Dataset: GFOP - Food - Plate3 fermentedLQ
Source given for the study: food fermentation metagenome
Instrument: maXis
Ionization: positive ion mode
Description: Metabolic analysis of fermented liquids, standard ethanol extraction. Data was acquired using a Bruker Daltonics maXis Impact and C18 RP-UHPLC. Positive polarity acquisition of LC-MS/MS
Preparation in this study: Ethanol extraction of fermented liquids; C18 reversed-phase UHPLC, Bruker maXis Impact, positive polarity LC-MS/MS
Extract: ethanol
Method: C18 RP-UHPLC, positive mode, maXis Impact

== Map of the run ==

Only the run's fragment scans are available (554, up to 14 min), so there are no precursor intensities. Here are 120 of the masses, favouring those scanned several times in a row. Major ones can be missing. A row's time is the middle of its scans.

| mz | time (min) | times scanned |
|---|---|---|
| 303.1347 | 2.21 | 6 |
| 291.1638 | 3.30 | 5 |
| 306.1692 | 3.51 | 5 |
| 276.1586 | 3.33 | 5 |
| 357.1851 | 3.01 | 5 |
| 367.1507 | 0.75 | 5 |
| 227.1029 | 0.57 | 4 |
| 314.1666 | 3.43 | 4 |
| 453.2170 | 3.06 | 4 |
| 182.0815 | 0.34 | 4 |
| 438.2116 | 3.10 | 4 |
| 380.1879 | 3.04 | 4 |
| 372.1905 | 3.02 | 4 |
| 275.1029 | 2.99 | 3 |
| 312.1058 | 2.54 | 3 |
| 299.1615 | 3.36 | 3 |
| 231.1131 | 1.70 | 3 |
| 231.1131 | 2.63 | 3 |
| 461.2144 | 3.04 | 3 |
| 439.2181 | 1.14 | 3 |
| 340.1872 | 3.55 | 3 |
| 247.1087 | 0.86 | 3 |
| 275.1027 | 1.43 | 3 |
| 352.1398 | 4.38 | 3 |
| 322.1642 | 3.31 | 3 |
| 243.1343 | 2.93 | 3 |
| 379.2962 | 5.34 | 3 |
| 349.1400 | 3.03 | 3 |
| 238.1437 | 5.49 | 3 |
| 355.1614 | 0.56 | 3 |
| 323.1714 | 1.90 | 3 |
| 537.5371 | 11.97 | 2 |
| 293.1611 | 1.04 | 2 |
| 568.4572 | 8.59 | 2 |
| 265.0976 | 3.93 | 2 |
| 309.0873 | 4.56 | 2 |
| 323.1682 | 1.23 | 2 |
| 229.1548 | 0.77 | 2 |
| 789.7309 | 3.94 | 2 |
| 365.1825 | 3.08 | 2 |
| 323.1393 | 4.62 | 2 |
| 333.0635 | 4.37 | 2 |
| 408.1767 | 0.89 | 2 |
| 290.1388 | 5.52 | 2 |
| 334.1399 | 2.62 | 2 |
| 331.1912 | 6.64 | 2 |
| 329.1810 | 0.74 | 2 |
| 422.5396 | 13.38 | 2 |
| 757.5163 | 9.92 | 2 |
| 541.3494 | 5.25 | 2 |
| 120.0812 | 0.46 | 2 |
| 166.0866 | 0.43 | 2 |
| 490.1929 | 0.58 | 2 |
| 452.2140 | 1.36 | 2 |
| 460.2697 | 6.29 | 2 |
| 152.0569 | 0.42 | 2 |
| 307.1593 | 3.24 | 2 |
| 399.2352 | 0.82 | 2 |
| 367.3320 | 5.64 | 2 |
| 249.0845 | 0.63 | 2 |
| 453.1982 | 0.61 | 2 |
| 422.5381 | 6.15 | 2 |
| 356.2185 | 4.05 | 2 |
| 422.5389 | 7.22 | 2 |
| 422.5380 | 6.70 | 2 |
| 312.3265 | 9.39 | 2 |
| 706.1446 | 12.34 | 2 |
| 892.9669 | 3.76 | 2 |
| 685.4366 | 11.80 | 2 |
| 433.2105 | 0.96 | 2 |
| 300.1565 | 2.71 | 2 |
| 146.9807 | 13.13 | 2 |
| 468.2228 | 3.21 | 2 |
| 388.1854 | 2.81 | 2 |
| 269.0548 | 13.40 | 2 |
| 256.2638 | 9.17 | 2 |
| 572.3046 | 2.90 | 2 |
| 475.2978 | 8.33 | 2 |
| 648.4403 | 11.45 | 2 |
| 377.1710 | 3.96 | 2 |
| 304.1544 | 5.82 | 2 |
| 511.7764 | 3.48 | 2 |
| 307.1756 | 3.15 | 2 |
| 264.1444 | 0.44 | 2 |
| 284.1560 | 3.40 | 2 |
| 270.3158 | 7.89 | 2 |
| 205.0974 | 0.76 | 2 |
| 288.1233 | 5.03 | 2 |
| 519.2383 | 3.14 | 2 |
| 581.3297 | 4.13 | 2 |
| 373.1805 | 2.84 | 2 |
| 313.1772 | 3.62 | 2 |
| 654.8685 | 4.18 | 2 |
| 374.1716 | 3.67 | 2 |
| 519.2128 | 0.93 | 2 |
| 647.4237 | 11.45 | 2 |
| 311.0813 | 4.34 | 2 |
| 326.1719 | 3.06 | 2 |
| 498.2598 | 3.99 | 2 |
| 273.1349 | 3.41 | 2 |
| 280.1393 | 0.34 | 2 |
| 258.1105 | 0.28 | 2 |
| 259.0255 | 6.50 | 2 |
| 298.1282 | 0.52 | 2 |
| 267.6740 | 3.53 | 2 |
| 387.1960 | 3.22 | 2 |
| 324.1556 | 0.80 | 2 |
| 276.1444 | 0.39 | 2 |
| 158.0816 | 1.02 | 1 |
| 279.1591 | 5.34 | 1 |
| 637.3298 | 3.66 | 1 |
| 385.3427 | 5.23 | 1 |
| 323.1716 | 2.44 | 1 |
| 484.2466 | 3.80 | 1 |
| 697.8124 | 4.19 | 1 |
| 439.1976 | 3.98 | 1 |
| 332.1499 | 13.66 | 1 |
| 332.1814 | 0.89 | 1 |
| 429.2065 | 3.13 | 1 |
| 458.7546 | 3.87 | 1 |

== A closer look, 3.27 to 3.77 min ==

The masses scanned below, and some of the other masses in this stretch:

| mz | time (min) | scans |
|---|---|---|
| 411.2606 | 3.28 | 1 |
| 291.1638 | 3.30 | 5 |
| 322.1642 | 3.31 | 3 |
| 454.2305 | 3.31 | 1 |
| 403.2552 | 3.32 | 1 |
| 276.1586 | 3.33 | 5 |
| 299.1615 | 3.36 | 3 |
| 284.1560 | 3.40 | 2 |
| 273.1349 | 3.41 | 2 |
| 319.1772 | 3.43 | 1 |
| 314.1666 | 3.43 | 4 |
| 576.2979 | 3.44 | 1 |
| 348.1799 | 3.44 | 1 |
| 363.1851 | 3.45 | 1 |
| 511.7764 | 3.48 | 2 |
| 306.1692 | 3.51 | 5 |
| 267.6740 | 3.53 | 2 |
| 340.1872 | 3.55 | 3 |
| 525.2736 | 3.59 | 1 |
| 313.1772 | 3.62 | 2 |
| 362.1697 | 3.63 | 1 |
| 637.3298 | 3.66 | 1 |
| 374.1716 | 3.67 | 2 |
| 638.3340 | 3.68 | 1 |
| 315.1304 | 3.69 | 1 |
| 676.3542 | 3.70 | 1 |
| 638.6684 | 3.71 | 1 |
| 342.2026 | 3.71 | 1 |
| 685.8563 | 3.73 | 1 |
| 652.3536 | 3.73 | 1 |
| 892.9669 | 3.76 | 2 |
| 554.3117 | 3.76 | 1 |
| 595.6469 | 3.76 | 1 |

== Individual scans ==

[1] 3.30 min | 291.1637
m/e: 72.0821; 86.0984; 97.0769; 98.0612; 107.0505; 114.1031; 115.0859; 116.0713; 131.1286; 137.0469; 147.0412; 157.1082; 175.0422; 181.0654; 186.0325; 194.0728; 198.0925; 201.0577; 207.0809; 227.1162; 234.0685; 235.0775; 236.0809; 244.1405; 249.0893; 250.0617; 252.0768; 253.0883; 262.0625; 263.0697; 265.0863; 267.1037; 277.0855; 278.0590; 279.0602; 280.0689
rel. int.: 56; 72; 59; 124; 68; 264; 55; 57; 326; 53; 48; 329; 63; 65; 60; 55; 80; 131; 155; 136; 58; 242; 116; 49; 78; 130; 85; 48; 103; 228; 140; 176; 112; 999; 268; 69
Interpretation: Small ions: 97.0769 C5H9N2+. No formula scored well. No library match.

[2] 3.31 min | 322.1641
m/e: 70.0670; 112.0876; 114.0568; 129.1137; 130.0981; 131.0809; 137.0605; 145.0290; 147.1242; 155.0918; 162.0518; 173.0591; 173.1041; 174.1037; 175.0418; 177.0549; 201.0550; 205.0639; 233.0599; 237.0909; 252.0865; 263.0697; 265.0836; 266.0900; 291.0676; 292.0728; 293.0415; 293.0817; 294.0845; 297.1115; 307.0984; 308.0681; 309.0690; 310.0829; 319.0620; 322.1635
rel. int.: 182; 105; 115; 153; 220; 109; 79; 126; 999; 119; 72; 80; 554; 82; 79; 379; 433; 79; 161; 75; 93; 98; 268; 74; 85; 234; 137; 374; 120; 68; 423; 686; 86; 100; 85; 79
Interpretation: Small ions: 147.1242 C5H15N4O+, 129.1137 C5H13N4+. No formula scored well. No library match.

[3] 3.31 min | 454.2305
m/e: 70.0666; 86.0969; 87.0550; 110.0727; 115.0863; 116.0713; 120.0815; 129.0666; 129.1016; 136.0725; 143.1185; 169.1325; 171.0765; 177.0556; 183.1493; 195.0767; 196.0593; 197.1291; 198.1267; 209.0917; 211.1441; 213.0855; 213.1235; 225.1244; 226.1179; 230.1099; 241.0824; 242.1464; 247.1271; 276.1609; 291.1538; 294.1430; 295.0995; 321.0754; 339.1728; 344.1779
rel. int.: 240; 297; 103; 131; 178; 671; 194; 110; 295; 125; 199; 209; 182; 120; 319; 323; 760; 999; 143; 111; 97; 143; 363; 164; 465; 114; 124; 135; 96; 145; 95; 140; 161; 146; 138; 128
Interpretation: Ion formula probably C20H32N5O7+. (p = 0.53).
Peak assignments:
86.0969: C5H12N+
87.0550: C3H7N2O+
115.0863: C5H11N2O+
116.0713: C5H10NO2+
120.0815: C8H10N+
129.0666: C5H9N2O2+
136.0725: C3H10N3O3+
143.1185: C7H15N2O+
171.0765: C7H11N2O3+
177.0556: C10H9O3+
183.1493: C10H19N2O+
195.0767: C9H11N2O3+
197.1291: C10H17N2O2+
211.1441: C11H19N2O2+
213.1235: C10H17N2O3+
225.1244: C11H17N2O3+
241.0824: C10H13N2O5+
242.1464: C6H20N5O5+
276.1609: C16H22NO3+

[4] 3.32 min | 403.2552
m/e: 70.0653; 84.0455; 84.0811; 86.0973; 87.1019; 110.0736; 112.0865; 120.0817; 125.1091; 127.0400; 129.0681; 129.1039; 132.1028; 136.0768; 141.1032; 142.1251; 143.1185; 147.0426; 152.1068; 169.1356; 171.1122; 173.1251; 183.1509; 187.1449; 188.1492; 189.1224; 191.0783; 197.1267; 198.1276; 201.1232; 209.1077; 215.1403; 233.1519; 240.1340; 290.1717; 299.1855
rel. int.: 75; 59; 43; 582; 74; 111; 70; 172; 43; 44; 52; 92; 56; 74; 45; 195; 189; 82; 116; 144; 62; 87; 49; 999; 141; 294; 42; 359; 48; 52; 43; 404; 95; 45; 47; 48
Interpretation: C18H35N4O6+; most likely C18H34N4O6 as [M+H]+. No structure assigned. (p = 0.78). Likely class: Polypeptides.
Peak assignments:
70.0653: C4H8N+
84.0455: C4H6NO+
84.0811: C5H10N+
86.0973: C5H12N+
112.0865: C5H10N3+
120.0817: C8H10N+
127.0400: C6H7O3+
132.1028: C6H14NO2+
136.0768: C8H10NO+
141.1032: C7H13N2O+
143.1185: C7H15N2O+
152.1068: C9H14NO+
183.1509: C10H19N2O+
187.1449: C9H19N2O2+
191.0783: C5H11N4O4+
201.1232: C9H17N2O3+
209.1077: C14H13N2+
215.1403: C10H19N2O3+
240.1340: C11H18N3O3+
290.1717: C12H24N3O5+
299.1855: C16H27O5+

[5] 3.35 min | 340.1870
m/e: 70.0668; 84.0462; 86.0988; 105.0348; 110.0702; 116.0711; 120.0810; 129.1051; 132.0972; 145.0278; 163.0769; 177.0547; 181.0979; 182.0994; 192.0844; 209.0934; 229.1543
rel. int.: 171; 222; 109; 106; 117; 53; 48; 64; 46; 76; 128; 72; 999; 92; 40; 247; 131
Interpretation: C16H26N3O5+; most likely C16H25N3O5 as [M+H]+. No structure assigned. (p = 0.94). Likely class: Polypeptides.
Ranked candidates for C16H25N3O5 [M+H]+:
CCC(C)C(NC(=O)C1CCCN1C(=O)C1CCC(=O)N1)C(=O)O (in silico) (0.06)
CC(C)CC(NC(=O)C1CCCN1C(=O)C1CCC(=O)N1)C(=O)O (in silico) (0.04)
something else (0.90)
Peak assignments:
105.0348: C7H5O+
116.0711: C5H10NO2+
120.0810: C8H10N+
163.0769: C10H11O2+
177.0547: C10H9O3+
181.0979: C9H13N2O2+
209.0934: C10H13N2O3+
229.1543: C11H21N2O3+

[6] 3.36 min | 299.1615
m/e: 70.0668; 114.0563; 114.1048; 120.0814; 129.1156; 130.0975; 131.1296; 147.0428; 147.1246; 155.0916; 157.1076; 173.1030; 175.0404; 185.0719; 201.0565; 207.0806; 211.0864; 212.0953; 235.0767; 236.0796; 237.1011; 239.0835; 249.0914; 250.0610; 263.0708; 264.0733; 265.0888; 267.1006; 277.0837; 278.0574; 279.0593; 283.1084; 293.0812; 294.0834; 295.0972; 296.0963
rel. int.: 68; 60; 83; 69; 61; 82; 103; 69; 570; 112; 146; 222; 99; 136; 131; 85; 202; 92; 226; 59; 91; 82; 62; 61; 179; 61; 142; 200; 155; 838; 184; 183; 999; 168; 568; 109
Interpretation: Small ions: 147.1246 C5H15N4O+, 131.1296 C5H15N4+, 130.0975 C5H12N3O+, 120.0814 C8H10N+, 114.0563 C5H8NO2+. No formula scored well. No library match.

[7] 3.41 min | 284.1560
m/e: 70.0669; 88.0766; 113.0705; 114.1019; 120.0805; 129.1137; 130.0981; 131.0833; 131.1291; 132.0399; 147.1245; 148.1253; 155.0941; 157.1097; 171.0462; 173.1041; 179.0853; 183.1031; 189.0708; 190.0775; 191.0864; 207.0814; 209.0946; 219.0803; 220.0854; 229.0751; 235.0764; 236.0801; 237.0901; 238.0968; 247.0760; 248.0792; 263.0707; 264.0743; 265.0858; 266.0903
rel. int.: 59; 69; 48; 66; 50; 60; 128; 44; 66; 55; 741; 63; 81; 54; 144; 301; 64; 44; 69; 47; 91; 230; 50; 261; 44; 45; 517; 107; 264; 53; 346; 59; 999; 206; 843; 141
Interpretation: Small ions: 147.1245 C5H15N4O+, 129.1137 C5H13N4+. No formula scored well. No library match.

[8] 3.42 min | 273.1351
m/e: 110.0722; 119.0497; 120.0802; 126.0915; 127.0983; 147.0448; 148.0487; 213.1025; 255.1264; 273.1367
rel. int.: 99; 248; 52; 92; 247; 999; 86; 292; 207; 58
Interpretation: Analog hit: Coumaroyl agmatine | NC(N)=NCCCCNC(=O)C=Cc1ccc(O)cc1 | [M+H]+ | delta -4.0313 | -H4. Ion C14H17N4O2+, neutral C14H16N4O2. The link is tentative.
Peak assignments:
110.0722: C5H8N3+
119.0497: C8H7O+
127.0983: C5H11N4+
147.0448: C9H7O2+
213.1025: C13H13N2O+ (CH4N2O lost)
273.1367: C14H17N4O2+ (precursor)

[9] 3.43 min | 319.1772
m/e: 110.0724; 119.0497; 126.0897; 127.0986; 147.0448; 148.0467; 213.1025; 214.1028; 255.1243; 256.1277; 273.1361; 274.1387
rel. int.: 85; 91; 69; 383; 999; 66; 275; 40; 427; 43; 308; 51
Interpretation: Losses from the precursor: C2H6O to 273.1361. Candidate ion formulas, none certain: C16H23N4O3+, score 0.38. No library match.

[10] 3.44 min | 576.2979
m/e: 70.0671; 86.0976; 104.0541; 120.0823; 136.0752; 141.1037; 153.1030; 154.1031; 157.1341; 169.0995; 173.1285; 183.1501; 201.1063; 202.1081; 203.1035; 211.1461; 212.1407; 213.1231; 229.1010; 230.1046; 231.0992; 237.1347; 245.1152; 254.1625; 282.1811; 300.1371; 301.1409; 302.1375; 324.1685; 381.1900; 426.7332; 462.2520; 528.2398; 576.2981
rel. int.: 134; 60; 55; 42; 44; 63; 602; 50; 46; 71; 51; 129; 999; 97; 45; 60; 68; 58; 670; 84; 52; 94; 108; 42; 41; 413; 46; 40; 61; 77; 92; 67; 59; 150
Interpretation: Small ions: 153.1030 C8H13N2O+, 86.0976 C5H12N+. No formula scored well. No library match.

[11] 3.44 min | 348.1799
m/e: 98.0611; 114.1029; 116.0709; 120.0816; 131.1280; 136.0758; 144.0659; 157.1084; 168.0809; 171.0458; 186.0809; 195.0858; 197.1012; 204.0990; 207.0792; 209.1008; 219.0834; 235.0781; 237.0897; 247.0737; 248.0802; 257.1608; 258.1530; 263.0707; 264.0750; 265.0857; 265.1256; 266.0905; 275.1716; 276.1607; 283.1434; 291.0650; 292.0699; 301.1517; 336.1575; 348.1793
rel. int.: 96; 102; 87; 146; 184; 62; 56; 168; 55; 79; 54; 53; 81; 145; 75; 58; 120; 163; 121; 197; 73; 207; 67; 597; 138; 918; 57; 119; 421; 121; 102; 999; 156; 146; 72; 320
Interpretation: Small ions: 157.1084 C6H13N4O+, 144.0659 C6H10NO3+, 120.0816 C8H10N+, 116.0709 C5H10NO2+, 98.0611 C5H8NO+. No formula scored well. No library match.

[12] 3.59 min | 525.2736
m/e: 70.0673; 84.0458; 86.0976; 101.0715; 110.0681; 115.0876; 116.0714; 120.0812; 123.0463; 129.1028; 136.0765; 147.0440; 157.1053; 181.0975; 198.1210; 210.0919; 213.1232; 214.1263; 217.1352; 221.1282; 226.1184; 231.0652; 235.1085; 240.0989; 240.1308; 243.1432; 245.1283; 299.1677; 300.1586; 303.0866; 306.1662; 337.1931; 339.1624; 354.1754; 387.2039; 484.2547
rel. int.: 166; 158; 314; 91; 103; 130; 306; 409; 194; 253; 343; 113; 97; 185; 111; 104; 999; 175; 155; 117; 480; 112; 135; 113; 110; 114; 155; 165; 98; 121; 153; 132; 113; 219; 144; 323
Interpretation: Small ions: 136.0765 C8H10NO+, 120.0812 C8H10N+, 116.0714 C5H10NO2+, 115.0876 C5H11N2O+, 101.0715 C4H9N2O+, 86.0976 C5H12N+. Possible markers: 136.0765 (tyrosine immonium), 120.0812 (phenylalanine immonium), 86.0976 (leucine or isoleucine immonium). No formula scored well. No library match.

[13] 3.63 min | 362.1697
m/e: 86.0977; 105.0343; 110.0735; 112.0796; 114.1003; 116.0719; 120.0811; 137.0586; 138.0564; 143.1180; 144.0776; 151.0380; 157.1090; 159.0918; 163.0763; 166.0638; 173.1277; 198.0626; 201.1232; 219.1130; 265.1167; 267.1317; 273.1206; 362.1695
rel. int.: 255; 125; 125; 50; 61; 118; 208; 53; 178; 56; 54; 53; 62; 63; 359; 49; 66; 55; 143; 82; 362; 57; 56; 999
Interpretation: This mass peaks at the same time as that of scan 5, and together they fit one molecule, C16H25N3O5, as [M+H]+ there and [M+Na]+ here. Tentatively CCC(C)C(NC(=O)C1CCC(=O)N1)C(=O)N1CCCC1C(=O)O or a related isomer (C16H25N3O5, [M+Na]+). Another ion of the same compound would help confirm this. (p = 0.53).
Peak assignments:
86.0977: C5H12N+
105.0343: C7H5O+
116.0719: C5H10NO2+
120.0811: C8H10N+
138.0564: C7H8NO2+
143.1180: C7H15N2O+
144.0776: C5H10N3O2+
159.0918: C10H11N2+
163.0763: C10H11O2+
166.0638: C10H9NNa+
201.1232: C9H17N2O3+
219.1130: C12H15N2O2+
265.1167: C11H18N2NaO4+ (C5H7NO lost)
267.1317: C11H20N2NaO4+ (C5H5NO lost)
273.1206: C13H18N2NaO3+ (C3H7NO2 lost)
362.1695: C16H25N3NaO5+ (precursor)

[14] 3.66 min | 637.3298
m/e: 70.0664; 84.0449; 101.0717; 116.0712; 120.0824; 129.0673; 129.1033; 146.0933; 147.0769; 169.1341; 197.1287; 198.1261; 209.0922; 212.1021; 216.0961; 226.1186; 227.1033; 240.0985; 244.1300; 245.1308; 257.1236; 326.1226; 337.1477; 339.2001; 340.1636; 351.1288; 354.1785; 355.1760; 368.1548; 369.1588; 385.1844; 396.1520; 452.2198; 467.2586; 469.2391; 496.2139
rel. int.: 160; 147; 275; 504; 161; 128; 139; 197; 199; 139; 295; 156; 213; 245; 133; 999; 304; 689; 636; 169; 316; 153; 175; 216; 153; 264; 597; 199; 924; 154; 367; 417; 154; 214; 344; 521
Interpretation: Small ions: 147.0769 C5H11N2O3+, 129.1033 C6H13N2O+, 116.0712 C5H10NO2+, 101.0717 C4H9N2O+, 84.0449 C4H6NO+. No formula scored well. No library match.

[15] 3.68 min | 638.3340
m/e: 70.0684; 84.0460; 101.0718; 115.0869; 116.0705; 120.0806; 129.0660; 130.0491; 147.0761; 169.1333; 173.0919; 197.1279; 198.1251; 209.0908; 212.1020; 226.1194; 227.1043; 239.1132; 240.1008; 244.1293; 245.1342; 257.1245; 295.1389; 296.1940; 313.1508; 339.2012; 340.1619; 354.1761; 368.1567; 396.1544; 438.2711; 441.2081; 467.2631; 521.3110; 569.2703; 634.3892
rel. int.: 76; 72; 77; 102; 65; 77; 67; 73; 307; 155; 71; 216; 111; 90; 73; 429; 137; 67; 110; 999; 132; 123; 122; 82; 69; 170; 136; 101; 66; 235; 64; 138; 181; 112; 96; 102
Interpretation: Small ions: 173.0919 C7H13N2O3+, 147.0761 C5H11N2O3+, 129.0660 C5H9N2O2+, 120.0806 C8H10N+, 116.0705 C5H10NO2+, 115.0869 C5H11N2O+, 101.0718 C4H9N2O+. No formula scored well. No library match.

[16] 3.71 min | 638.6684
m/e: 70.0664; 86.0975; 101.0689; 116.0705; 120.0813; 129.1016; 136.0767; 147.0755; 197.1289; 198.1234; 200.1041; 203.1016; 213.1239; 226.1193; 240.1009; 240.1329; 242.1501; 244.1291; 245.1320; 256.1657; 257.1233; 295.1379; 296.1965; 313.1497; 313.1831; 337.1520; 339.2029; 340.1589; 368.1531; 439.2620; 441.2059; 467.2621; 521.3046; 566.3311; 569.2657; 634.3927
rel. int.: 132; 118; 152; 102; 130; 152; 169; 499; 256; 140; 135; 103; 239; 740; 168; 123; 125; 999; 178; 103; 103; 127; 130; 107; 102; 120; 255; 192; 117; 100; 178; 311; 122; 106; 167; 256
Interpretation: Small ions: 136.0767 C8H10NO+, 120.0813 C8H10N+, 116.0705 C5H10NO2+, 86.0975 C5H12N+. Possible markers: 136.0767 (tyrosine immonium). No formula scored well. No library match.

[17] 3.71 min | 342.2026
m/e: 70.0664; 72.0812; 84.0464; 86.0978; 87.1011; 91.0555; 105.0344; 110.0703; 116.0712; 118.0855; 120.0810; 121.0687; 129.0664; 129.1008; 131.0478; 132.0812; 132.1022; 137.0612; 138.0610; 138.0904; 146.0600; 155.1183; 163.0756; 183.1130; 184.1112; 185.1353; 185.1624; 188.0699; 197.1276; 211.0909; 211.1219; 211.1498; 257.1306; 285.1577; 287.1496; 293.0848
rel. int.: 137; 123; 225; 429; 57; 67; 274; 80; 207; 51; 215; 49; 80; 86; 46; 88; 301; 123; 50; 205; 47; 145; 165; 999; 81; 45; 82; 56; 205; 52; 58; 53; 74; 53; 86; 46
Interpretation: Ion formula probably C16H28N3O5+. (p = 0.80).
Peak assignments:
72.0812: C4H10N+
105.0344: C7H5O+
116.0712: C5H10NO2+
120.0810: C8H10N+
129.0664: C5H9N2O2+
132.0812: C9H10N+
132.1022: C6H14NO2+
146.0600: C9H8NO+
155.1183: C8H15N2O+
163.0756: C10H11O2+
183.1130: C9H15N2O2+
257.1306: C15H17N2O2+

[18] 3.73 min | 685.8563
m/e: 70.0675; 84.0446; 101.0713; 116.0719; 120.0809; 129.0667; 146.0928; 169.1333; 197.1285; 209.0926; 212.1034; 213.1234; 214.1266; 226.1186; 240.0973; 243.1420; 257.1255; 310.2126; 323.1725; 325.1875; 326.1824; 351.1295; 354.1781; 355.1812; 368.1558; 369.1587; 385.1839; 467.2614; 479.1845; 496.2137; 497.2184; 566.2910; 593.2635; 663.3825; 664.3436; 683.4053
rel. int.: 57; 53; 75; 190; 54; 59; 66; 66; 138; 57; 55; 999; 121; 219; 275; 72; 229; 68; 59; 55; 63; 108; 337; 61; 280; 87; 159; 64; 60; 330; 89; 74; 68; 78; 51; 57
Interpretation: Small ions: 146.0928 C5H12N3O2+, 120.0809 C8H10N+, 116.0719 C5H10NO2+, 101.0713 C4H9N2O+, 84.0446 C4H6NO+. No formula scored well. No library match.

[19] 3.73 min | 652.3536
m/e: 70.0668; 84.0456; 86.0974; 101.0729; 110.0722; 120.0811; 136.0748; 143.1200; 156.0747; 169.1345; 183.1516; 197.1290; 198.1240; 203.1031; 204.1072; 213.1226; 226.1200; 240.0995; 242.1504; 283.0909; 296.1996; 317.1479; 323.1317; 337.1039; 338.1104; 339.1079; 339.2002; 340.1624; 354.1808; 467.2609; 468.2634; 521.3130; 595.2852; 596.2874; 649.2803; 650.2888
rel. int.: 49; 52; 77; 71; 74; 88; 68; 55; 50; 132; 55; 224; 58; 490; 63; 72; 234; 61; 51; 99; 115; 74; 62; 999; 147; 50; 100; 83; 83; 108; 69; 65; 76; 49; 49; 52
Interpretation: Small ions: 169.1345 C9H17N2O+, 120.0811 C8H10N+, 86.0974 C5H12N+, 84.0456 C4H6NO+. No formula scored well. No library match.

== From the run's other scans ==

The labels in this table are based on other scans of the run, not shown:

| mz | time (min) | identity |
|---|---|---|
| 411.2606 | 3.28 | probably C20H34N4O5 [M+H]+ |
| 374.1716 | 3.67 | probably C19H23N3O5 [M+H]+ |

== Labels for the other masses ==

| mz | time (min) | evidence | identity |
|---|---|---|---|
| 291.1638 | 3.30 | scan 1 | unknown |
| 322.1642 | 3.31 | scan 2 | unknown |
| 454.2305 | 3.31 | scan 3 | tentatively C20H32N5O7+ |
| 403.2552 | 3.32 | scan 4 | probably C18H34N4O6 [M+H]+ |
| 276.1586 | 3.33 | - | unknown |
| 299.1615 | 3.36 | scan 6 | unknown |
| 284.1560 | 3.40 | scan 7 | unknown |
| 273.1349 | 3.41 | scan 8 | probably C14H16N4O2 [M+H]+ |
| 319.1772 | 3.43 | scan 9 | unknown |
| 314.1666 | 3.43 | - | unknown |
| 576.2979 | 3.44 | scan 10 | unknown |
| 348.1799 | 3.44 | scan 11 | unknown |
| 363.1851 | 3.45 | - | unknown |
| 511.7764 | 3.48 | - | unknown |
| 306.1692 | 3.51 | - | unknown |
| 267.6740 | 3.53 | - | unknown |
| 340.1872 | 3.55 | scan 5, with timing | probably [M+H]+ of the molecule that gives 362.1697 (tentatively CCC(C)C(NC(=O)C1CCC(=O)N1)C(=O)N1CCCC1C(=O)O or an isomer) |
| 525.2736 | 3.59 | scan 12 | unknown |
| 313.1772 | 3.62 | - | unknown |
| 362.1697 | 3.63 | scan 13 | tentatively CCC(C)C(NC(=O)C1CCC(=O)N1)C(=O)N1CCCC1C(=O)O or an isomer, C16H25N3O5 [M+Na]+ |
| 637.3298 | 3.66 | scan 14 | unknown |
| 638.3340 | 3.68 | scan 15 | unknown |
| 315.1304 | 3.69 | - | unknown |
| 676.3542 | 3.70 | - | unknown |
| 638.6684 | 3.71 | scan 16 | unknown |
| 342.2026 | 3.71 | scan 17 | tentatively C16H28N3O5+ |
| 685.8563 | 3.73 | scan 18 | unknown |
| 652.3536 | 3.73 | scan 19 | unknown |
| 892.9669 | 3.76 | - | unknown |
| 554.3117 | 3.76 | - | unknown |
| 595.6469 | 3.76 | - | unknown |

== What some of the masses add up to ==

- At 3.63 min, 2 masses probably come from one molecule, tentatively CCC(C)C(NC(=O)C1CCC(=O)N1)C(=O)N1CCCC1C(=O)O or an isomer (C16H25N3O5): 362.1697 [M+Na]+ and 340.1872 [M+H]+.